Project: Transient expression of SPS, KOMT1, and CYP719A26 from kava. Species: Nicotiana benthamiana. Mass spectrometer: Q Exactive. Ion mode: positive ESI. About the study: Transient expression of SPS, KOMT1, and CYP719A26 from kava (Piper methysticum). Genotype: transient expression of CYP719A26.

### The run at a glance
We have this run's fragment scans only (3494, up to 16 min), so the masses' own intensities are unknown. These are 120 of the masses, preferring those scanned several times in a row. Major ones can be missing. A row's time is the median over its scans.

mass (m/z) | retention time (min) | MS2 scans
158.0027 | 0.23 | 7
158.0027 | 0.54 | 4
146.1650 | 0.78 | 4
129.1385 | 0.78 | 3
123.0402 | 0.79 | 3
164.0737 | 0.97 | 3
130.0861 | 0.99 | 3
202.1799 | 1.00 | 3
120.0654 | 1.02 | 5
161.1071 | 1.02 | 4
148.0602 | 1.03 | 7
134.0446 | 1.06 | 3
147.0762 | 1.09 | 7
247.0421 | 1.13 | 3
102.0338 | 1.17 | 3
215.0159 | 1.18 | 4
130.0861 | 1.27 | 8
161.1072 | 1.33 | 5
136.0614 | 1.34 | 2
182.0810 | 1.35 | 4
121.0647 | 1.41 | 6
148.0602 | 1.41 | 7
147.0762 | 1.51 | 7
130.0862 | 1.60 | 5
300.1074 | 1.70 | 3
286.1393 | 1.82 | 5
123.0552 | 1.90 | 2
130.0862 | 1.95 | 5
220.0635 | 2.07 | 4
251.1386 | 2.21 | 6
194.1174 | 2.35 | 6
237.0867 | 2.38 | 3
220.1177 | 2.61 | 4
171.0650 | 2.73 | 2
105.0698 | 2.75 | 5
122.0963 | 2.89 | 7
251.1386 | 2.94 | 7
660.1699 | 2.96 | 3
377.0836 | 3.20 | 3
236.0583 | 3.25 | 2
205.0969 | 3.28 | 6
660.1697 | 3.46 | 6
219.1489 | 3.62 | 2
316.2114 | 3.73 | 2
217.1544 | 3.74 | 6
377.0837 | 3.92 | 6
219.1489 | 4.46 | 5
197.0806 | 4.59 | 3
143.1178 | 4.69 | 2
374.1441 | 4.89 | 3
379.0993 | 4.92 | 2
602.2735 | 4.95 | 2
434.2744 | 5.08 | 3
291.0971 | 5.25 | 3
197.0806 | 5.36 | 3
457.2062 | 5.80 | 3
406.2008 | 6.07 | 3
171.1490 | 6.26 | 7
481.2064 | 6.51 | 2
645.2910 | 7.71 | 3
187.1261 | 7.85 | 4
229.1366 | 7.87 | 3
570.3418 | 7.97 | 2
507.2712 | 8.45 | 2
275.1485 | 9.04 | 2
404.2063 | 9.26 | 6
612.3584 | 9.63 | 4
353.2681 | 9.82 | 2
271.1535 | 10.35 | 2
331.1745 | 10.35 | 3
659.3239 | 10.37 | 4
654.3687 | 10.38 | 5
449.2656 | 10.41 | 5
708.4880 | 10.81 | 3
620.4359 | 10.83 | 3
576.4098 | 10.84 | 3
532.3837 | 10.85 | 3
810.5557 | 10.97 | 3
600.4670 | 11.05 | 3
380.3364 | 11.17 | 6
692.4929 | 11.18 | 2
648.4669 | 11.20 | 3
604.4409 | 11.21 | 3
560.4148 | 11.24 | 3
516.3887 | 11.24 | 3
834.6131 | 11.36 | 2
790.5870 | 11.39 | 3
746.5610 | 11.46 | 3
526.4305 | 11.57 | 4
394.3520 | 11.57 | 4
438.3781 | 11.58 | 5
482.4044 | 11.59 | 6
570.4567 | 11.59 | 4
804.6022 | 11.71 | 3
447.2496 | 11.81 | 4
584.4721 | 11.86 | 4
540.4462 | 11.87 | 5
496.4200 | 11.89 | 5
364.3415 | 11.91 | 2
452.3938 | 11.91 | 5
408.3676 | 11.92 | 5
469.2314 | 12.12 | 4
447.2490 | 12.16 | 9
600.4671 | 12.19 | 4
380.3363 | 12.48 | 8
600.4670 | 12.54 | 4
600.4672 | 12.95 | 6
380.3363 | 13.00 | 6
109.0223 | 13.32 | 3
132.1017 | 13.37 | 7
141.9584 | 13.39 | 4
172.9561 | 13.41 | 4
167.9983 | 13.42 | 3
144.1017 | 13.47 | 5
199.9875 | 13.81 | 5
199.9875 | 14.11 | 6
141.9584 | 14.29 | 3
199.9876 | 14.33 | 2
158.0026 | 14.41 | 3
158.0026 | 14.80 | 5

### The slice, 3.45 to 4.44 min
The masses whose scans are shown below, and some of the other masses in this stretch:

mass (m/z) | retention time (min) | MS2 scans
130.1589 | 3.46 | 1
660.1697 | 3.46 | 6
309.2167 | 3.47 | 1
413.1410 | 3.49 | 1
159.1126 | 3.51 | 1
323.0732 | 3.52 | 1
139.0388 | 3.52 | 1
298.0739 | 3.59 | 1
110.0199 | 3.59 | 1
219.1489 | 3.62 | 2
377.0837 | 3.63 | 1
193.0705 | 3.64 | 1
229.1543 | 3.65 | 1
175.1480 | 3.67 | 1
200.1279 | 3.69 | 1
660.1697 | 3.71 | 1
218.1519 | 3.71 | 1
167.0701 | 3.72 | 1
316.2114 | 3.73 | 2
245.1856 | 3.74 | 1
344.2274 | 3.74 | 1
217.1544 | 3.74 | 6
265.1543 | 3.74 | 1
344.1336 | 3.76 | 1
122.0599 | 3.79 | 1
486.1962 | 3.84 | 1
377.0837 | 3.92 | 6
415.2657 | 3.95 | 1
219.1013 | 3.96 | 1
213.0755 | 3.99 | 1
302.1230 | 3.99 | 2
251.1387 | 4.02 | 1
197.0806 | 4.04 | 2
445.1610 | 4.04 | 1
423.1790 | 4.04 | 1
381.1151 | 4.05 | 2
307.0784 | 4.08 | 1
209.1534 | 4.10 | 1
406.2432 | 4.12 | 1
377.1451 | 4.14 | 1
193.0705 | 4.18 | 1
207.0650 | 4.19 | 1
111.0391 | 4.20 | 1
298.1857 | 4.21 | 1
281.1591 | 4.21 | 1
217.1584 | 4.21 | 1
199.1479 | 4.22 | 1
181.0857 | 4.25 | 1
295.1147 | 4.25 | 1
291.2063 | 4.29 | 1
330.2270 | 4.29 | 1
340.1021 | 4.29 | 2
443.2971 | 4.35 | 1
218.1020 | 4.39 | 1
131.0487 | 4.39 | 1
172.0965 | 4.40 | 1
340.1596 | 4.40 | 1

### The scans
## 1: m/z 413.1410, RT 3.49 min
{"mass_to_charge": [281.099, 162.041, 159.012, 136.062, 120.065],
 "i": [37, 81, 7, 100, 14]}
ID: [M+H]+ of C15H20N6O8, probably N6-Threonylcarbamoyladenosine, CC(O)C(NC(=O)Nc1ncnc2c1ncn2C1OC(CO)C(O)C1O)C(=O)O.
Peaks:
- 281.099 = C10H13N6O4+ (*n1cnc2c(NC(=O)NC(C(=O)O)C(C)O)ncnc21)
- 162.041 = C6H4N5O+
- 136.062 = C5H6N5+ protonated adenine
- 120.065 = C4H10NO3+ (*NC(C(=O)O)C(C)O)
Ranked candidates for C15H20N6O8 [M+H]+:
- N6-Threonylcarbamoyladenosine, CC(O)C(NC(=O)Nc1ncnc2c1ncn2C1OC(CO)C(O)C1O)C(=O)O, p=0.75
- other, p=0.25

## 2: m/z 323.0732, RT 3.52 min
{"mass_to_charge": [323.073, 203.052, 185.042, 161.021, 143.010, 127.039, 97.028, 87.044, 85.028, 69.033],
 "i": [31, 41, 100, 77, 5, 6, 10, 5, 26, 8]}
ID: Tentatively Benzoic acid + 1O, O-Hex, O=C(O)c1ccccc1OC1OC(CO)C(O)C(O)C1O or a related isomer (C13H16O8, [M+Na]+).
Peaks:
- 323.073 = C13H16NaO8+ (precursor)
- 203.052 = C6H12NaO6+
- 185.042 = C6H10NaO5+
- 161.021 = C7H6NaO3+
- 143.010 = C7H4NaO2+
- 127.039 = C6H7O3+
- 97.028 = C5H5O2+
- 87.044 = C4H7O2+
- 85.028 = C4H5O2+
- 69.033 = C4H5O+
Ranked candidates for C13H16O8 [M+Na]+:
- Benzoic acid + 1O, O-Hex, O=C(O)c1ccccc1OC1OC(CO)C(O)C(O)C1O, p=0.13
- glucosyl salicylate, O=C(OC1OC(CO)C(O)C(O)C1O)c1ccccc1O, p=0.06
- other, p=0.81

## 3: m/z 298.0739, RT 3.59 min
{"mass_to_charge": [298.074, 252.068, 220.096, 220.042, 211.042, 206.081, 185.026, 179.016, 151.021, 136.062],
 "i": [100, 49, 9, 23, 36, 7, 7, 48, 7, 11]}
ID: Tentative composition C13H16NO5S+.
Peaks:
- 298.074 = C13H16NO5S+ (precursor)
- 252.068 = C12H14NO3S+ loss of CH2O2
- 220.096 = C12H14NO3+ loss of CH2O2S
- 220.042 = C11H10NO2S+ loss of C2H6O3
- 211.042 = C10H11O3S+ loss of C3H5NO2
- 206.081 = C11H12NO3+ loss of C2H4O2S
- 185.026 = C8H9O3S+
- 179.016 = C9H7O2S+
- 151.021 = C8H7OS+

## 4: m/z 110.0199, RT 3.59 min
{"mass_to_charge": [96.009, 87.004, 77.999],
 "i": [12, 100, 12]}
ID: Reads as inorganic or metal-containing ion.

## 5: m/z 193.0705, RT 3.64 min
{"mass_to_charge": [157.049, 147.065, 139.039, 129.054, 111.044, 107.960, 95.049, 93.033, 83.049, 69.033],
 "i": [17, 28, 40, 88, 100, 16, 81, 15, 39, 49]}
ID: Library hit: Quinic acid; C7H12O6; [M+H]+; O=C(O)C1(O)CC(O)C(O)C(O)C1.
Peaks:
- 157.049 = C7H9O4+ loss of 2 H2O
- 147.065 = C6H11O4+ loss of CH2O2
- 139.039 = C7H7O3+ loss of 3 H2O
- 129.054 = C6H9O3+ loss of CH2O2 + H2O
- 111.044 = C6H7O2+
- 95.049 = C6H7O+
- 93.033 = C6H5O+
- 83.049 = C5H7O+
- 69.033 = C4H5O+

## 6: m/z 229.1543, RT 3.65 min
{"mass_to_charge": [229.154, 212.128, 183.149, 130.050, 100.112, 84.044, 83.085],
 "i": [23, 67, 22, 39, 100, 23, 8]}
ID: Ion C11H21N2O3+, likely [M+H]+ of C11H20N2O3; structure open.
Peaks:
- 229.154 = C11H21N2O3+ (precursor)
- 212.128 = C11H18NO3+ loss of NH3
- 183.149 = C10H19N2O+ loss of CH2O2
- 130.050 = C5H8NO3+ loss of C6H13N
- 100.112 = C6H14N+
- 84.044 = C4H6NO+
- 83.085 = C6H11+
Ranked candidates for C11H20N2O3 [M+H]+:
- 2-amino-5-(cyclohexylamino)-5-oxopentanoic acid, NC(CCC(=O)NC1CCCCC1)C(=O)O, p=0.49
- other, p=0.51

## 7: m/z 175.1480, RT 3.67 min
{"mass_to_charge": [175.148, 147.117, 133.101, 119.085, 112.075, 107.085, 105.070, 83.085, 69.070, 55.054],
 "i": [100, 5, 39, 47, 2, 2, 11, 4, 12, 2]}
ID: The ion is C13H19+.
Peaks:
- 175.148 = C13H19+ (precursor)
- 147.117 = C11H15+ loss of C2H4
- 133.101 = C10H13+ loss of C3H6
- 119.085 = C9H11+ loss of C4H8
- 107.085 = C8H11+ loss of C5H8
- 105.070 = C8H9+ loss of C5H10
- 83.085 = C6H11+ loss of C7H8
- 69.070 = C5H9+
- 55.054 = C4H7+
Ranked candidates for C13H20O [M+H-H2O]+:
- 2,5,5-trimethyl-1,3,6,7-tetrahydronaphthalen-2-ol, CC1(O)CC=C2C(=CCCC2(C)C)C1, p=0.12
- CC1=CC2=CC(O)CC(C)(C)C2CC1 (in silico), p=0.03
- other, p=0.85

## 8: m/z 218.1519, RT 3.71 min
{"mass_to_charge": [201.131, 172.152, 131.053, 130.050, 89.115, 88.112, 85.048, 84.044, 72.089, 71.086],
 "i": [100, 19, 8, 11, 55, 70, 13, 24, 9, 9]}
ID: Low-mass fragments fit 88.112 C5H14N+, 84.044 C4H6NO+, 71.086 C5H11+. Formula: undetermined. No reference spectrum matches.

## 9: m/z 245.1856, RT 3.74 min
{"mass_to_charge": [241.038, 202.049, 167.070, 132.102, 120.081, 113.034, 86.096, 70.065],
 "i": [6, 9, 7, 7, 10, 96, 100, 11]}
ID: Tentatively Leucylleucine, CC(C)CC(N)C(=O)NC(CC(C)C)C(=O)O or a related isomer (C12H24N2O3, [M+H]+).
Peaks:
- 132.102 = C6H14NO2+
- 120.081 = C8H10N+
- 113.034 = C4H5N2O2+
- 86.096 = C5H12N+
- 70.065 = C4H8N+

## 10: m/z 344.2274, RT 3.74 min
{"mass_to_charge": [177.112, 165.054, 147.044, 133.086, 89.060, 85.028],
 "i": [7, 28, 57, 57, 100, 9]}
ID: [M+NH4]+ of C14H30O8, probably heptaethylene glycol, OCCOCCOCCOCCOCCOCCOCCO.
Peaks:
- 177.112 = C8H17O4+ (*CCOCCOCCOCCO)
- 165.054 = C9H9O3+
- 147.044 = C9H7O2+
- 133.086 = C6H13O3+ (*CCOCCOCCO)
- 89.060 = C4H9O2+ (*CCOCCO)
- 85.028 = C4H5O2+
Ranked candidates for C14H30O8 [M+NH4]+:
- heptaethylene glycol, OCCOCCOCCOCCOCCOCCOCCO, p=0.85
- other, p=0.15

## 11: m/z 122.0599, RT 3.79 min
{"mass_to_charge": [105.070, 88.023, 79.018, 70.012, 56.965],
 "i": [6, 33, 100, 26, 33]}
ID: Tentative composition C7H8NO+. This spectrum alone may not be enough to confirm it.
Peaks:
- 79.018 = C5H3O+ loss of C2H5N

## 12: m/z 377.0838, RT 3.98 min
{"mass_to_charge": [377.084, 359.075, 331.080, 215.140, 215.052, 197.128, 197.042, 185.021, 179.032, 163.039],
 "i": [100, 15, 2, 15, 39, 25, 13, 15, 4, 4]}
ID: Chlorogenic Acid, O=C(C=Cc1ccc(O)c(O)c1)OC1CC(O)(C(=O)O)CC(O)C1O or a close isomer (C16H18O9, [M+Na]+).
Peaks:
- 377.084 = C16H18NaO9+ (precursor)
- 215.052 = C7H12NaO6+
- 197.042 = C7H10NaO5+
- 185.021 = C9H6NaO3+
- 179.032 = C7H8NaO4+
- 163.039 = C9H7O3+
Ranked candidates for C16H18O9 [M+Na]+:
- Chlorogenic Acid, O=C(C=Cc1ccc(O)c(O)c1)OC1CC(O)(C(=O)O)CC(O)C1O, p=0.35
- Cryptochlorogenic acid, O=C(C=Cc1ccc(O)c(O)c1)OC1C(O)CC(O)(C(=O)O)CC1O, p=0.06
- 1-Caffeoylquinic acid, O=C(C=Cc1ccc(O)c(O)c1)OC1(C(=O)O)CC(O)C(O)C(O)C1, p=0.04
- other, p=0.55

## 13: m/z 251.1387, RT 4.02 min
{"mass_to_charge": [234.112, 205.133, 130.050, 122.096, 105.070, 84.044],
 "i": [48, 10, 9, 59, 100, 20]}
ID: Ion C13H19N2O3+, likely [M+H]+ of C13H18N2O3; structure open.
Peaks:
- 234.112 = C13H16NO3+ loss of NH3
- 205.133 = C12H17N2O+ loss of CH2O2
- 130.050 = C5H8NO3+
- 122.096 = C8H12N+
- 105.070 = C8H9+
- 84.044 = C4H6NO+
Ranked candidates for C13H18N2O3 [M+H]+:
- 2-amino-5-oxo-5-(2-phenylethylamino)pentanoic acid, NC(CCC(=O)NCCc1ccccc1)C(=O)O (in silico), p=0.23
- other, p=0.77

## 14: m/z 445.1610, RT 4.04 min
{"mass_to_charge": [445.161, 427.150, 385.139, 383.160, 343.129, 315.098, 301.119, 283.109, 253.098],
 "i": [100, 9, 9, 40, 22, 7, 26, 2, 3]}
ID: Ion C17H30N2NaO8S+, likely [M+Na]+ of C17H30N2O8S; structure open. Another ion of the same compound would help confirm this.
Peaks:
- 445.161 = C17H30N2NaO8S+ (precursor)
- 427.150 = C17H28N2NaO7S+ loss of H2O
- 385.139 = C15H26N2NaO6S+ loss of C2H4O2
- 383.160 = C16H28N2NaO5S+ loss of CH2O3
- 343.129 = C13H24N2NaO5S+
- 315.098 = C11H20N2NaO5S+
- 283.109 = C11H20N2NaO3S+
- 253.098 = C10H18N2NaO2S+

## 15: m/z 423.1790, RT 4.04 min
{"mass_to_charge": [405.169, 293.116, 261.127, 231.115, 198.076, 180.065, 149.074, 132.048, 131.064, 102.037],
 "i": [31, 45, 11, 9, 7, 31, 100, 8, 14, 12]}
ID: Appears at about the same time as scan 14, and together they fit one molecule, C17H30N2O8S, as [M+Na]+ there and [M+H]+ here. The ion is then C17H31N2O8S+.
Peaks:
- 405.169 = C17H29N2O7S+ loss of H2O
- 293.116 = C11H21N2O5S+
- 261.127 = C11H21N2O3S+
- 231.115 = C10H19N2O2S+
- 198.076 = C9H12NO4+
- 180.065 = C9H10NO3+
- 149.074 = C5H13N2OS+
- 132.048 = C5H10NOS+
- 131.064 = C5H11N2S+
- 102.037 = C4H8NS+
Ranked candidates for C17H30N2O8S [M+H]+:
- CC(C)(CO)C(O)C(=O)NCCC(=O)NCCSC(=O)CC(O)CCC(=O)O, p=0.11
- CC(O)(CC(=O)O)CC(=O)SCCNC(=O)CCNC(=O)C(O)C(C)(C)CO (in silico), p=0.05
- other, p=0.84

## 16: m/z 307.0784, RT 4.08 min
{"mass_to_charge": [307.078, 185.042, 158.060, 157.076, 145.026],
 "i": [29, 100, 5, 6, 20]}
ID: Ion C13H16NaO7+, likely [M+Na]+ of C13H16O7; structure open.
Peaks:
- 307.078 = C13H16NaO7+ (precursor)
- 185.042 = C6H10NaO5+
- 145.026 = C7H6NaO2+
Ranked candidates for C13H16O7 [M+Na]+:
- Benzoyl-beta-D-glucoside, O=C(OC1OC(CO)C(O)C(O)C1O)c1ccccc1, p=0.28
- Helicin, O=Cc1ccccc1OC1OC(CO)C(O)C(O)C1O, p=0.21
- Helicid, O=Cc1ccc(OC2OC(CO)C(O)C(O)C2O)cc1, p=0.04
- other, p=0.47

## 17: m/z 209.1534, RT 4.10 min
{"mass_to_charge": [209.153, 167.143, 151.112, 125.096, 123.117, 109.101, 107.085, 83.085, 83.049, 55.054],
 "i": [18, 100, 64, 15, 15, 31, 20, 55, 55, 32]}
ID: The ion is C13H21O2+.
Peaks:
- 209.153 = C13H21O2+ (precursor)
- 167.143 = C11H19O+ loss of C2H2O
- 151.112 = C10H15O+ loss of C3H6O
- 125.096 = C8H13O+ loss of C5H8O
- 123.117 = C9H15+ loss of C4H6O2
- 109.101 = C8H13+
- 107.085 = C8H11+
- 83.085 = C6H11+
- 83.049 = C5H7O+
- 55.054 = C4H7+

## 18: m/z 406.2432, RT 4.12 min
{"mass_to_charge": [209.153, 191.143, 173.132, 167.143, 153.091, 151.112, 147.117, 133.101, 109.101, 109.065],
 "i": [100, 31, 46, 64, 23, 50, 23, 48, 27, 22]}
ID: Ion C19H36NO8+, likely [M+NH4]+ of C19H32O8; structure open.
Peaks:
- 209.153 = C13H21O2+
- 191.143 = C13H19O+
- 173.132 = C13H17+
- 167.143 = C11H19O+
- 153.091 = C9H13O2+
- 151.112 = C10H15O+
- 147.117 = C11H15+
- 133.101 = C10H13+
- 109.101 = C8H13+
- 109.065 = C7H9O+

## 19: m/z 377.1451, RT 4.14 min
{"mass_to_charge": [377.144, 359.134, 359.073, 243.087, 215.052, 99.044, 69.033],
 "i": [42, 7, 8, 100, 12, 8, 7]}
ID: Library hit: Riboflavin; C17H20N4O6; [M+H]+; Cc1cc2nc3c(=O)[nH]c(=O)nc-3n(CC(O)C(O)C(O)CO)c2cc1C.
Peaks:
- 377.144 = C17H21N4O6+ (precursor)
- 359.134 = C17H19N4O5+ loss of H2O
- 243.087 = C12H11N4O2+ (*n1c2nc(=O)[nH]c(=O)c-2nc2cc(C)c(C)cc21)
- 99.044 = C5H7O2+
- 69.033 = C4H5O+

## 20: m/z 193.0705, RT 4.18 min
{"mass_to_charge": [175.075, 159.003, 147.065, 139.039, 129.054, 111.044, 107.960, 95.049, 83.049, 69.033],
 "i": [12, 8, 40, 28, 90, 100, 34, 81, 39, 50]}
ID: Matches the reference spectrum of Quinic acid. Formula C7H12O6, ion [M+H]+, structure O=C(O)C1(O)CC(O)C(O)C(O)C1.
Peaks:
- 147.065 = C6H11O4+ loss of CH2O2
- 139.039 = C7H7O3+ loss of 3 H2O
- 129.054 = C6H9O3+ loss of CH2O2 + H2O
- 111.044 = C6H7O2+
- 95.049 = C6H7O+
- 83.049 = C5H7O+
- 69.033 = C4H5O+

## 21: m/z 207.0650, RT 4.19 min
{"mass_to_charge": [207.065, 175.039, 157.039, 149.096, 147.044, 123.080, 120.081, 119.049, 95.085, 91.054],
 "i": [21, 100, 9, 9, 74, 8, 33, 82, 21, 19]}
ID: Formula only (level 4): ion C11H11O4+; adduct uncertain.
Peaks:
- 207.065 = C11H11O4+ (precursor)
- 175.039 = C10H7O3+ loss of CH4O
- 147.044 = C9H7O2+ loss of C2H4O2
- 123.080 = C8H11O+ loss of C3O3
- 119.049 = C8H7O+ loss of C3H4O3
- 91.054 = C7H7+

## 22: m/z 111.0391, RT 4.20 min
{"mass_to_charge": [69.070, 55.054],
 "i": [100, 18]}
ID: Formula: undetermined. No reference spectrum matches.

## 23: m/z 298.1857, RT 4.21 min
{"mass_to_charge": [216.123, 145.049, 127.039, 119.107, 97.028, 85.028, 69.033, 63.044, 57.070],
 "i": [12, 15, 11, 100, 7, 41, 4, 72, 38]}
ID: Ion C12H28NO7+, likely [M+NH4]+ of C12H24O7; structure open.
Peaks:
- 216.123 = C10H18NO4+
- 145.049 = C6H9O4+
- 127.039 = C6H7O3+
- 119.107 = C6H15O2+
- 97.028 = C5H5O2+
- 85.028 = C4H5O2+
- 69.033 = C4H5O+
- 63.044 = C2H7O2+
- 57.070 = C4H9+
Ranked candidates for C12H24O7 [M+NH4]+:
- 2-(2-butoxyethoxy)-6-(hydroxymethyl)oxane-3,4,5-triol, CCCCOCCOC1OC(CO)C(O)C(O)C1O (in silico), p=0.19
- other, p=0.81

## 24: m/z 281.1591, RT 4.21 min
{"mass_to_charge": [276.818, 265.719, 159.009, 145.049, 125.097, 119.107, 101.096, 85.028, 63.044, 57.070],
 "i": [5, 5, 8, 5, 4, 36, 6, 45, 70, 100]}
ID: Comes out with scan 23, and together they fit one molecule, C12H24O7, as [M+NH4]+ there and [M+H]+ here. The ion is then C12H25O7+.
Peaks:
- 145.049 = C6H9O4+
- 119.107 = C6H15O2+
- 101.096 = C6H13O+
- 85.028 = C4H5O2+
- 63.044 = C2H7O2+
- 57.070 = C4H9+
Ranked candidates for C12H24O7 [M+H]+:
- 2-(2-butoxyethoxy)-6-(hydroxymethyl)oxane-3,4,5-triol, CCCCOCCOC1OC(CO)C(O)C(O)C1O (in silico), p=0.22
- other, p=0.78

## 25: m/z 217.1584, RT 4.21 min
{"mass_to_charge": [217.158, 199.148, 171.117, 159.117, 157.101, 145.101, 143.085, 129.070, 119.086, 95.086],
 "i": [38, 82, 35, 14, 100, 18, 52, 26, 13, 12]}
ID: The ion is C15H21O+. Class: Prenol lipids.
Peaks:
- 217.158 = C15H21O+ (precursor)
- 199.148 = C15H19+ loss of H2O
- 171.117 = C13H15+ loss of C2H6O
- 159.117 = C12H15+ loss of C3H6O
- 157.101 = C12H13+ loss of C3H8O
- 145.101 = C11H13+ loss of C4H8O
- 143.085 = C11H11+ loss of C4H10O
- 129.070 = C10H9+ loss of C5H12O
- 119.086 = C9H11+ loss of C6H10O
- 95.086 = C7H11+

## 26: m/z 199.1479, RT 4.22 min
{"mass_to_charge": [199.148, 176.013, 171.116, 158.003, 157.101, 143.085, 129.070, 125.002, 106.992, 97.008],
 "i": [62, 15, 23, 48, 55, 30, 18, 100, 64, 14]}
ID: The ion is C15H19+. This scan alone may not settle the call. Some main peaks are unassigned, so the spectrum may be mixed.

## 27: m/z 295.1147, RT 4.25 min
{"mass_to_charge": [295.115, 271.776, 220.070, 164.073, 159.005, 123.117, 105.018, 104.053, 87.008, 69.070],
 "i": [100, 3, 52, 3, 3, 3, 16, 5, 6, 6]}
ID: Low-mass fragments fit 123.117 C9H15+, 105.018 C3H5O4+, 87.008 C3H3O3+, 69.070 C5H9+. Ranked ion formulas (unconfirmed): C13H20NaO6+ 0.18. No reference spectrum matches.

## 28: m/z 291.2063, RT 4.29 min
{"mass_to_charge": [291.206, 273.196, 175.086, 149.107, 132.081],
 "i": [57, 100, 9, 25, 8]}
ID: Ion C17H27N2O2+, likely [M+H]+ of C17H26N2O2; structure open.
Peaks:
- 291.206 = C17H27N2O2+ (precursor)
- 273.196 = C17H25N2O+ loss of H2O
- 175.086 = C10H11N2O+
- 149.107 = C9H13N2+
- 132.081 = C9H10N+

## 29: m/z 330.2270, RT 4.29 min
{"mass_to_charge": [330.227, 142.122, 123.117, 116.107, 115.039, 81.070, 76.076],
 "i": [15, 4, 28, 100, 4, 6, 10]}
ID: Ion C17H32NO5+, likely [M+H]+ of C17H31NO5; structure open. Class: Fatty Acyls.
Peaks:
- 330.227 = C17H32NO5+ (precursor)
- 142.122 = C8H16NO+
- 123.117 = C9H15+
- 116.107 = C6H14NO+
- 115.039 = C5H7O3+
- 81.070 = C6H9+
- 76.076 = C3H10NO+
Ranked candidates for C17H31NO5 [M+H]+:
- COCCN1C(C)(C)CC(OC(=O)CCCC(=O)O)CC1(C)C (in silico), p=0.09
- COCCN1C(C)(C)CC(OC(=O)CCC(=O)OC)CC1(C)C (in silico), p=0.06
- other, p=0.85

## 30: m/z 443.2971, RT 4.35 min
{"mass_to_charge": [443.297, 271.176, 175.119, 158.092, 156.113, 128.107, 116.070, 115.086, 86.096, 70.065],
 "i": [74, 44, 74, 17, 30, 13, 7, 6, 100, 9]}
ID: Ion C20H39N6O5+, likely [M+H]+ of C20H38N6O5; structure open.
Peaks:
- 443.297 = C20H39N6O5+ (precursor)
- 271.176 = C12H23N4O3+
- 175.119 = C6H15N4O2+
- 158.092 = C6H12N3O2+
- 156.113 = C7H14N3O+
- 128.107 = C7H14NO+
- 116.070 = C5H10NO2+
- 115.086 = C5H11N2O+
- 86.096 = C5H12N+
- 70.065 = C4H8N+

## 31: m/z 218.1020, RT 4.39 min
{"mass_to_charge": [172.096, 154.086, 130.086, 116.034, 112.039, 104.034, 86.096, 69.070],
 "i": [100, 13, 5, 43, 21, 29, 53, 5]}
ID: Ion C9H16NO5+, likely [M+H]+ of C9H15NO5; structure open.
Peaks:
- 172.096 = C8H14NO3+ loss of CH2O2
- 154.086 = C8H12NO2+ loss of CH2O2 + H2O
- 130.086 = C6H12NO2+ loss of C3H4O3
- 116.034 = C4H6NO3+
- 112.039 = C5H6NO2+
- 104.034 = C3H6NO3+
- 86.096 = C5H12N+
- 69.070 = C5H9+
Ranked candidates for C9H15NO5 [M+H]+:
- 2-[(2-carboxyacetyl)amino]-4-methylpentanoic acid, CC(C)CC(NC(=O)CC(=O)O)C(=O)O (in silico), p=0.20
- other, p=0.80

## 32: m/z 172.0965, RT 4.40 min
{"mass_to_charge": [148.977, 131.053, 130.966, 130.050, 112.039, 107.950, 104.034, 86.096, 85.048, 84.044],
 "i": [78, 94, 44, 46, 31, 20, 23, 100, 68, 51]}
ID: Tentative composition C8H14NO3+. May be an in-source fragment. Some main peaks are unassigned, so the spectrum may be mixed.

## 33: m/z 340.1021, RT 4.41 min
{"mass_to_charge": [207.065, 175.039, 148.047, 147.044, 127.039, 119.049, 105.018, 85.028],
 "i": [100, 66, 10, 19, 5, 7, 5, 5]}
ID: The ion is C15H18NO8+.
Peaks:
- 207.065 = C11H11O4+
- 175.039 = C10H7O3+
- 147.044 = C9H7O2+
- 127.039 = C6H7O3+
- 119.049 = C8H7O+
- 105.018 = C3H5O4+
- 85.028 = C4H5O2+

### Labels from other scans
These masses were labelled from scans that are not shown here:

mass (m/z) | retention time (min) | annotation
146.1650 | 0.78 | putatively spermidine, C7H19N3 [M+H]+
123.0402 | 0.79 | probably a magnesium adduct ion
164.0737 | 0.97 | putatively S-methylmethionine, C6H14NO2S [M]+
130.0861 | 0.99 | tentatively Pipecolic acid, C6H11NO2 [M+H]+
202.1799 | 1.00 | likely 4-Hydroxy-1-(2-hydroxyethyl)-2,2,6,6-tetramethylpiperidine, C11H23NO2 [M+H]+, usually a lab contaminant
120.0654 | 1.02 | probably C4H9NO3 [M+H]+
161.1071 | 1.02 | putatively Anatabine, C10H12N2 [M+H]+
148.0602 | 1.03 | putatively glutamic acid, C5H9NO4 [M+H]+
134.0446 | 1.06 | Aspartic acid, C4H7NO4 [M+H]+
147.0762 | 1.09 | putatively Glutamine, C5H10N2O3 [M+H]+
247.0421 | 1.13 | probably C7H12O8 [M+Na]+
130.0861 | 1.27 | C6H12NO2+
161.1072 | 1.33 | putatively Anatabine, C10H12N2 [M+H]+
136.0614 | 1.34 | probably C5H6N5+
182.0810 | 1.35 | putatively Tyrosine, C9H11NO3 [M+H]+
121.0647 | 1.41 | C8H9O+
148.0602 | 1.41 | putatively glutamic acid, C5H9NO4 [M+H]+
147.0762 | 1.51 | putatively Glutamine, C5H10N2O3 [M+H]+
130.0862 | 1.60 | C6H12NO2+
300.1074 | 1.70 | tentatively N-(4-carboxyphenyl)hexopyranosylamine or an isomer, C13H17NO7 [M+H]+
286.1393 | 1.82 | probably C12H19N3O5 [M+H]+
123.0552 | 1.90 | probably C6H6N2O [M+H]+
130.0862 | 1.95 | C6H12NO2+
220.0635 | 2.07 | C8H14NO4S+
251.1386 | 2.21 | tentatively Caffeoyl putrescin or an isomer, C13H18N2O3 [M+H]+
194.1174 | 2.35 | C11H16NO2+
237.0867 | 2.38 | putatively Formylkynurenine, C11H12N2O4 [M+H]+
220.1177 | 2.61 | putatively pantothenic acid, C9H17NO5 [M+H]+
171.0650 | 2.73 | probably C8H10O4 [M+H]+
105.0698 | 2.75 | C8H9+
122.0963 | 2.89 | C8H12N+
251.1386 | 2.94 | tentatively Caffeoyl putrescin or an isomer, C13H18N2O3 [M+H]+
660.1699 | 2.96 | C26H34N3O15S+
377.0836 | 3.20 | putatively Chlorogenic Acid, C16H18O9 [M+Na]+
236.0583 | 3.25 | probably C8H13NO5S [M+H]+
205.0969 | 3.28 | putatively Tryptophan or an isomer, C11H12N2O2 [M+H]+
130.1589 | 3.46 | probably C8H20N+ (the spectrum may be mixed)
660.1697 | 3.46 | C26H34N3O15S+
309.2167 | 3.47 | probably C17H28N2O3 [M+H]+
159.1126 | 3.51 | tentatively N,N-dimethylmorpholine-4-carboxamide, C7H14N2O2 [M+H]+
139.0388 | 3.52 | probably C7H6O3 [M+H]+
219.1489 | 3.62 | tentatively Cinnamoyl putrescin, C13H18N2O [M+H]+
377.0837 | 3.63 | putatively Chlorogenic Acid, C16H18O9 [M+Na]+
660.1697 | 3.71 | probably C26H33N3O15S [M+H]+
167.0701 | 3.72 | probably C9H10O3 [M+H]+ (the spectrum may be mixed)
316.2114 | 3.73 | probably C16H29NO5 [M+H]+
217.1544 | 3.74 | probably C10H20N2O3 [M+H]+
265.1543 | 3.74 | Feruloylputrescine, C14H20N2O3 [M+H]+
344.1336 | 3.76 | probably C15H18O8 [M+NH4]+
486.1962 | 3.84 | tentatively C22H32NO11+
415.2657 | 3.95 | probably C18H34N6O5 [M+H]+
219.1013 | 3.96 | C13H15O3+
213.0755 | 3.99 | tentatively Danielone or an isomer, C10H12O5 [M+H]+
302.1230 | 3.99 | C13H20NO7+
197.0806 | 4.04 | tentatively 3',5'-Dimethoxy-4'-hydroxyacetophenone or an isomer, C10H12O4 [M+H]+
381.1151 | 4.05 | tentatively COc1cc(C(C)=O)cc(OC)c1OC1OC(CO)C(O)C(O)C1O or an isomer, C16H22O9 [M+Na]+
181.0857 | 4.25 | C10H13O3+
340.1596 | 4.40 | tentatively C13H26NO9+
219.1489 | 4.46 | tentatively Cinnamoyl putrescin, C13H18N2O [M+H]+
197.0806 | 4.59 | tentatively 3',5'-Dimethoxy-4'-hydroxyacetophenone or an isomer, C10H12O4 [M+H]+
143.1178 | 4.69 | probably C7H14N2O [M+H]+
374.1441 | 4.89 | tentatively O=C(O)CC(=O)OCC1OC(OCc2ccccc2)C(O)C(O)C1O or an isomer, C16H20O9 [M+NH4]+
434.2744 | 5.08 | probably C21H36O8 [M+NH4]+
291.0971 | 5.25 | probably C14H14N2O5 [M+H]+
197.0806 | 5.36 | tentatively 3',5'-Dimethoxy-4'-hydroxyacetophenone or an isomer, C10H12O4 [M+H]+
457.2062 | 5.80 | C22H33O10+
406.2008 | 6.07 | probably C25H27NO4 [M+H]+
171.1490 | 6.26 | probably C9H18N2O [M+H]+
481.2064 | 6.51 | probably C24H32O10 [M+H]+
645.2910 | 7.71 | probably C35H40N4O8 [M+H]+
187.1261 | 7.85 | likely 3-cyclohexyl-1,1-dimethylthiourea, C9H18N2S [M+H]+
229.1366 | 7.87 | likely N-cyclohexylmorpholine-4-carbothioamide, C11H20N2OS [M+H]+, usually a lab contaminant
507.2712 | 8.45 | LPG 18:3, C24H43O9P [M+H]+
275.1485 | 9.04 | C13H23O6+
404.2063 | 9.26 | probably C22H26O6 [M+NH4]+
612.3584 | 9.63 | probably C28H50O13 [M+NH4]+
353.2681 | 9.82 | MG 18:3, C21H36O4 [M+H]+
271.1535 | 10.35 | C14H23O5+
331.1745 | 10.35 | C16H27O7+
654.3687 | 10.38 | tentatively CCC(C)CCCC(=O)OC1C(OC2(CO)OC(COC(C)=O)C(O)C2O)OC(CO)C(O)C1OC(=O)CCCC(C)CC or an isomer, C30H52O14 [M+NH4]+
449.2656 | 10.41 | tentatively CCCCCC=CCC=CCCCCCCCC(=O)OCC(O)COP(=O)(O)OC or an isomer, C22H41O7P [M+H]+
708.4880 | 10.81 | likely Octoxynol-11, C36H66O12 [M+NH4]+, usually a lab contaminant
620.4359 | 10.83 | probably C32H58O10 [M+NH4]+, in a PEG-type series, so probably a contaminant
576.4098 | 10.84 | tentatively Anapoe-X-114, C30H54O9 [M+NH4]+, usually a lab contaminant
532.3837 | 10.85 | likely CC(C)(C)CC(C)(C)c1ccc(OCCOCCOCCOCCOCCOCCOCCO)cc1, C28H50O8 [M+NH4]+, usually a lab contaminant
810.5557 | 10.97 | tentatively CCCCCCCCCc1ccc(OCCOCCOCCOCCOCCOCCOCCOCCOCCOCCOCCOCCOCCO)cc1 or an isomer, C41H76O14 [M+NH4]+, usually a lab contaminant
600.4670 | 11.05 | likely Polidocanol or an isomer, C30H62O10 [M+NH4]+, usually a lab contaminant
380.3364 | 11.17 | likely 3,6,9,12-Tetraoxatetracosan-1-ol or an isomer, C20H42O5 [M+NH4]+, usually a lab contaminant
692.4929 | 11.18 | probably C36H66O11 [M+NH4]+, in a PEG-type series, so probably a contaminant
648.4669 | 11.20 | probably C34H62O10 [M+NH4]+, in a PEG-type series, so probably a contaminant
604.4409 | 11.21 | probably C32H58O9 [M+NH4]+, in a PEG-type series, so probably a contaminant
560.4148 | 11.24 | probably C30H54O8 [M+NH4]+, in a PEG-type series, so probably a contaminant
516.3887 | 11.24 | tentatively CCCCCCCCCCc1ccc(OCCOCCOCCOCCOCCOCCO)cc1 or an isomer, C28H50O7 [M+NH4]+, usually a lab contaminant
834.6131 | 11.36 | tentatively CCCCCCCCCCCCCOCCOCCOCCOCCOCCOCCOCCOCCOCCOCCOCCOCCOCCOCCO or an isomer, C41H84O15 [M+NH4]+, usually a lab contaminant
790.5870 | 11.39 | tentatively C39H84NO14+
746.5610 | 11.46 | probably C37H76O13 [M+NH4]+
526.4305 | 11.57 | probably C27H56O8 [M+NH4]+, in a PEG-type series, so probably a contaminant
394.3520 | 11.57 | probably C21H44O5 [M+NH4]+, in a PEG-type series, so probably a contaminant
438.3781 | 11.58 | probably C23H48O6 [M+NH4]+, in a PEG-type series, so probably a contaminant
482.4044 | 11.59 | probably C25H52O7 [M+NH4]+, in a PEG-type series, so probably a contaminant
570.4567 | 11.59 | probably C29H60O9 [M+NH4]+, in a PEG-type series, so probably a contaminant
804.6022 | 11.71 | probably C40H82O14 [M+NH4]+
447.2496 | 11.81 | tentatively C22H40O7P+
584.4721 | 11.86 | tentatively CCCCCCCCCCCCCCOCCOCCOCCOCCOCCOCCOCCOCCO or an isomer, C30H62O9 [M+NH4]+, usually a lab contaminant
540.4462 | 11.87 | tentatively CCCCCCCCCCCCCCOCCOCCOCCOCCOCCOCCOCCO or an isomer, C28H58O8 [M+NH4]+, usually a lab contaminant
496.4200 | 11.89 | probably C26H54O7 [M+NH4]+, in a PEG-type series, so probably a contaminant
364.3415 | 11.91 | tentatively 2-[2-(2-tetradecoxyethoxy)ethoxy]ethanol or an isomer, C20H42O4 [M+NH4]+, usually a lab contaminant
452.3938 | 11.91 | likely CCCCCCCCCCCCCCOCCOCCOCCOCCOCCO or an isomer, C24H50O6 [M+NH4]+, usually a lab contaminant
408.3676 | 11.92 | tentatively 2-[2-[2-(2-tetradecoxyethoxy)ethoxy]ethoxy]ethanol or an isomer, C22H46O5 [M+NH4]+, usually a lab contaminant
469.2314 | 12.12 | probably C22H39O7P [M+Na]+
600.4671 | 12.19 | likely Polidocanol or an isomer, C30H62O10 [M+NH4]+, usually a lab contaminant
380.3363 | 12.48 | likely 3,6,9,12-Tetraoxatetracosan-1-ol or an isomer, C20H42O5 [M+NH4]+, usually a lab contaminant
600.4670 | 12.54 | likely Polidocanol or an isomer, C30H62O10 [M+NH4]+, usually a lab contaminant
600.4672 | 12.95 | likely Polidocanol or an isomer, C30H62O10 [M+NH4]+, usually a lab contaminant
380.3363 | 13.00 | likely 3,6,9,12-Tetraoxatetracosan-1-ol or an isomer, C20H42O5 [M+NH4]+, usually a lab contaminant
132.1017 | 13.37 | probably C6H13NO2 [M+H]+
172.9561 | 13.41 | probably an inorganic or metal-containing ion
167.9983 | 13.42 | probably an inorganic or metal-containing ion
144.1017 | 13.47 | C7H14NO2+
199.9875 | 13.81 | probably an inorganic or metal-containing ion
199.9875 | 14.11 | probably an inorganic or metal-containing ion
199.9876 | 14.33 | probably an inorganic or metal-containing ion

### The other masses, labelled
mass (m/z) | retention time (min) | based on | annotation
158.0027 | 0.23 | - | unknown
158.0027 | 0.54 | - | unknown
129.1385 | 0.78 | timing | probably [M+H-NH3]+ of the molecule that gives 146.1650 (putatively spermidine)
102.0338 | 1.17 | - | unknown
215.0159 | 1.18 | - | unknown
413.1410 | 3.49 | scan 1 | likely N6-Threonylcarbamoyladenosine, C15H20N6O8 [M+H]+
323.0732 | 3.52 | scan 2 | tentatively Benzoic acid + 1O, O-Hex or an isomer, C13H16O8 [M+Na]+
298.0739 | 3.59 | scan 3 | tentatively C13H16NO5S+
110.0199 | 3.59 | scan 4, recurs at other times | probably an inorganic or metal-containing ion (perhaps background, or a peak's tail)
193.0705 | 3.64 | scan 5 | putatively Quinic acid, C7H12O6 [M+H]+
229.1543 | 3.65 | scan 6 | probably C11H20N2O3 [M+H]+
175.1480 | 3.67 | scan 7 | C13H19+
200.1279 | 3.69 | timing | probably [M+H-NH3]+ of the molecule that gives 217.1544 (C10H20N2O3)
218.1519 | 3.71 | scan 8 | unknown
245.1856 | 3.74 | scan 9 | tentatively Leucylleucine or an isomer, C12H24N2O3 [M+H]+
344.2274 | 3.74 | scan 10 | likely heptaethylene glycol, C14H30O8 [M+NH4]+, usually a lab contaminant
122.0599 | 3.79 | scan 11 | tentatively C7H8NO+
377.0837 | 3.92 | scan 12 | Chlorogenic Acid or an isomer, C16H18O9 [M+Na]+
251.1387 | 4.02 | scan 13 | probably C13H18N2O3 [M+H]+
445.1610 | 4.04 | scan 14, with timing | probably [M+Na]+ of the molecule that gives 423.1790 (C17H30N2O8S)
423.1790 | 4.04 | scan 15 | probably C17H30N2O8S [M+H]+
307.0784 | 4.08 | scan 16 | probably C13H16O7 [M+Na]+
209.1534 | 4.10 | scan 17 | C13H21O2+
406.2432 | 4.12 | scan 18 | probably C19H32O8 [M+NH4]+
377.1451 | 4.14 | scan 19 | putatively Riboflavin, C17H20N4O6 [M+H]+
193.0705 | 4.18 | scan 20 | putatively Quinic acid, C7H12O6 [M+H]+
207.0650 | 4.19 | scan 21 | C11H11O4+
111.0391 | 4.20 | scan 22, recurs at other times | unknown (perhaps background, or a peak's tail)
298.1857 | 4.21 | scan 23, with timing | probably [M+NH4]+ of the molecule that gives 281.1591 (C12H24O7)
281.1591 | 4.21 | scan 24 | probably C12H24O7 [M+H]+
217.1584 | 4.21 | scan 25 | C15H21O+
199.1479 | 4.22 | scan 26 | probably C15H19+ (the spectrum may be mixed)
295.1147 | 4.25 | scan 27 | unknown
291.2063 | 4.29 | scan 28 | probably C17H26N2O2 [M+H]+
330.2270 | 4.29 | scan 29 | probably C17H31NO5 [M+H]+
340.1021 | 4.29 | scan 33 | C15H18NO8+
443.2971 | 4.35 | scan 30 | probably C20H38N6O5 [M+H]+
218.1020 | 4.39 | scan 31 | probably C9H15NO5 [M+H]+
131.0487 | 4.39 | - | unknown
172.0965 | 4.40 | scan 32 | tentatively C8H14NO3+ (the spectrum may be mixed)
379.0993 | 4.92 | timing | probably [M+Na]+ of the molecule that gives 374.1441 (tentatively O=C(O)CC(=O)OCC1OC(OCc2ccccc2)C(O)C(O)C1O or an isomer)
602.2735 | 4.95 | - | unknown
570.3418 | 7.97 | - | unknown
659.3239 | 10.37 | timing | probably [M+Na]+ of the molecule that gives 654.3687 (C30H52O14)
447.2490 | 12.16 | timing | probably [M+H]+ of the molecule that gives 469.2314 (C22H39O7P)
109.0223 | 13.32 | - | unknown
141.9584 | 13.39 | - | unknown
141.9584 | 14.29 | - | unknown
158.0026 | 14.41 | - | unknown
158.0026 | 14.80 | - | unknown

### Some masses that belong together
- At 0.78 min, 2 masses probably come from one molecule, putatively spermidine (C7H19N3): 146.1650 [M+H]+ and 129.1385 [M+H-NH3]+.
- At 3.74 min, 2 masses probably come from one molecule, C10H20N2O3: 217.1544 [M+H]+ and 200.1279 [M+H-NH3]+.
- At 4.04 min, 2 masses probably come from one molecule, C17H30N2O8S: 423.1790 [M+H]+ and 445.1610 [M+Na]+.
- At 4.21 min, 2 masses probably come from one molecule, C12H24O7: 281.1591 [M+H]+ and 298.1857 [M+NH4]+.
- At 4.89 min, 2 masses probably come from one molecule, tentatively O=C(O)CC(=O)OCC1OC(OCc2ccccc2)C(O)C(O)C1O or an isomer (C16H20O9): 374.1441 [M+NH4]+ and 379.0993 [M+Na]+.
- At 10.38 min, 2 masses probably come from one molecule, tentatively CCC(C)CCCC(=O)OC1C(OC2(CO)OC(COC(C)=O)C(O)C2O)OC(CO)C(O)C1OC(=O)CCCC(C)CC or an isomer (C30H52O14): 654.3687 [M+NH4]+ and 659.3239 [M+Na]+.
- At 12.12 min, 2 masses probably come from one molecule, C22H39O7P: 469.2314 [M+Na]+ and 447.2490 [M+H]+.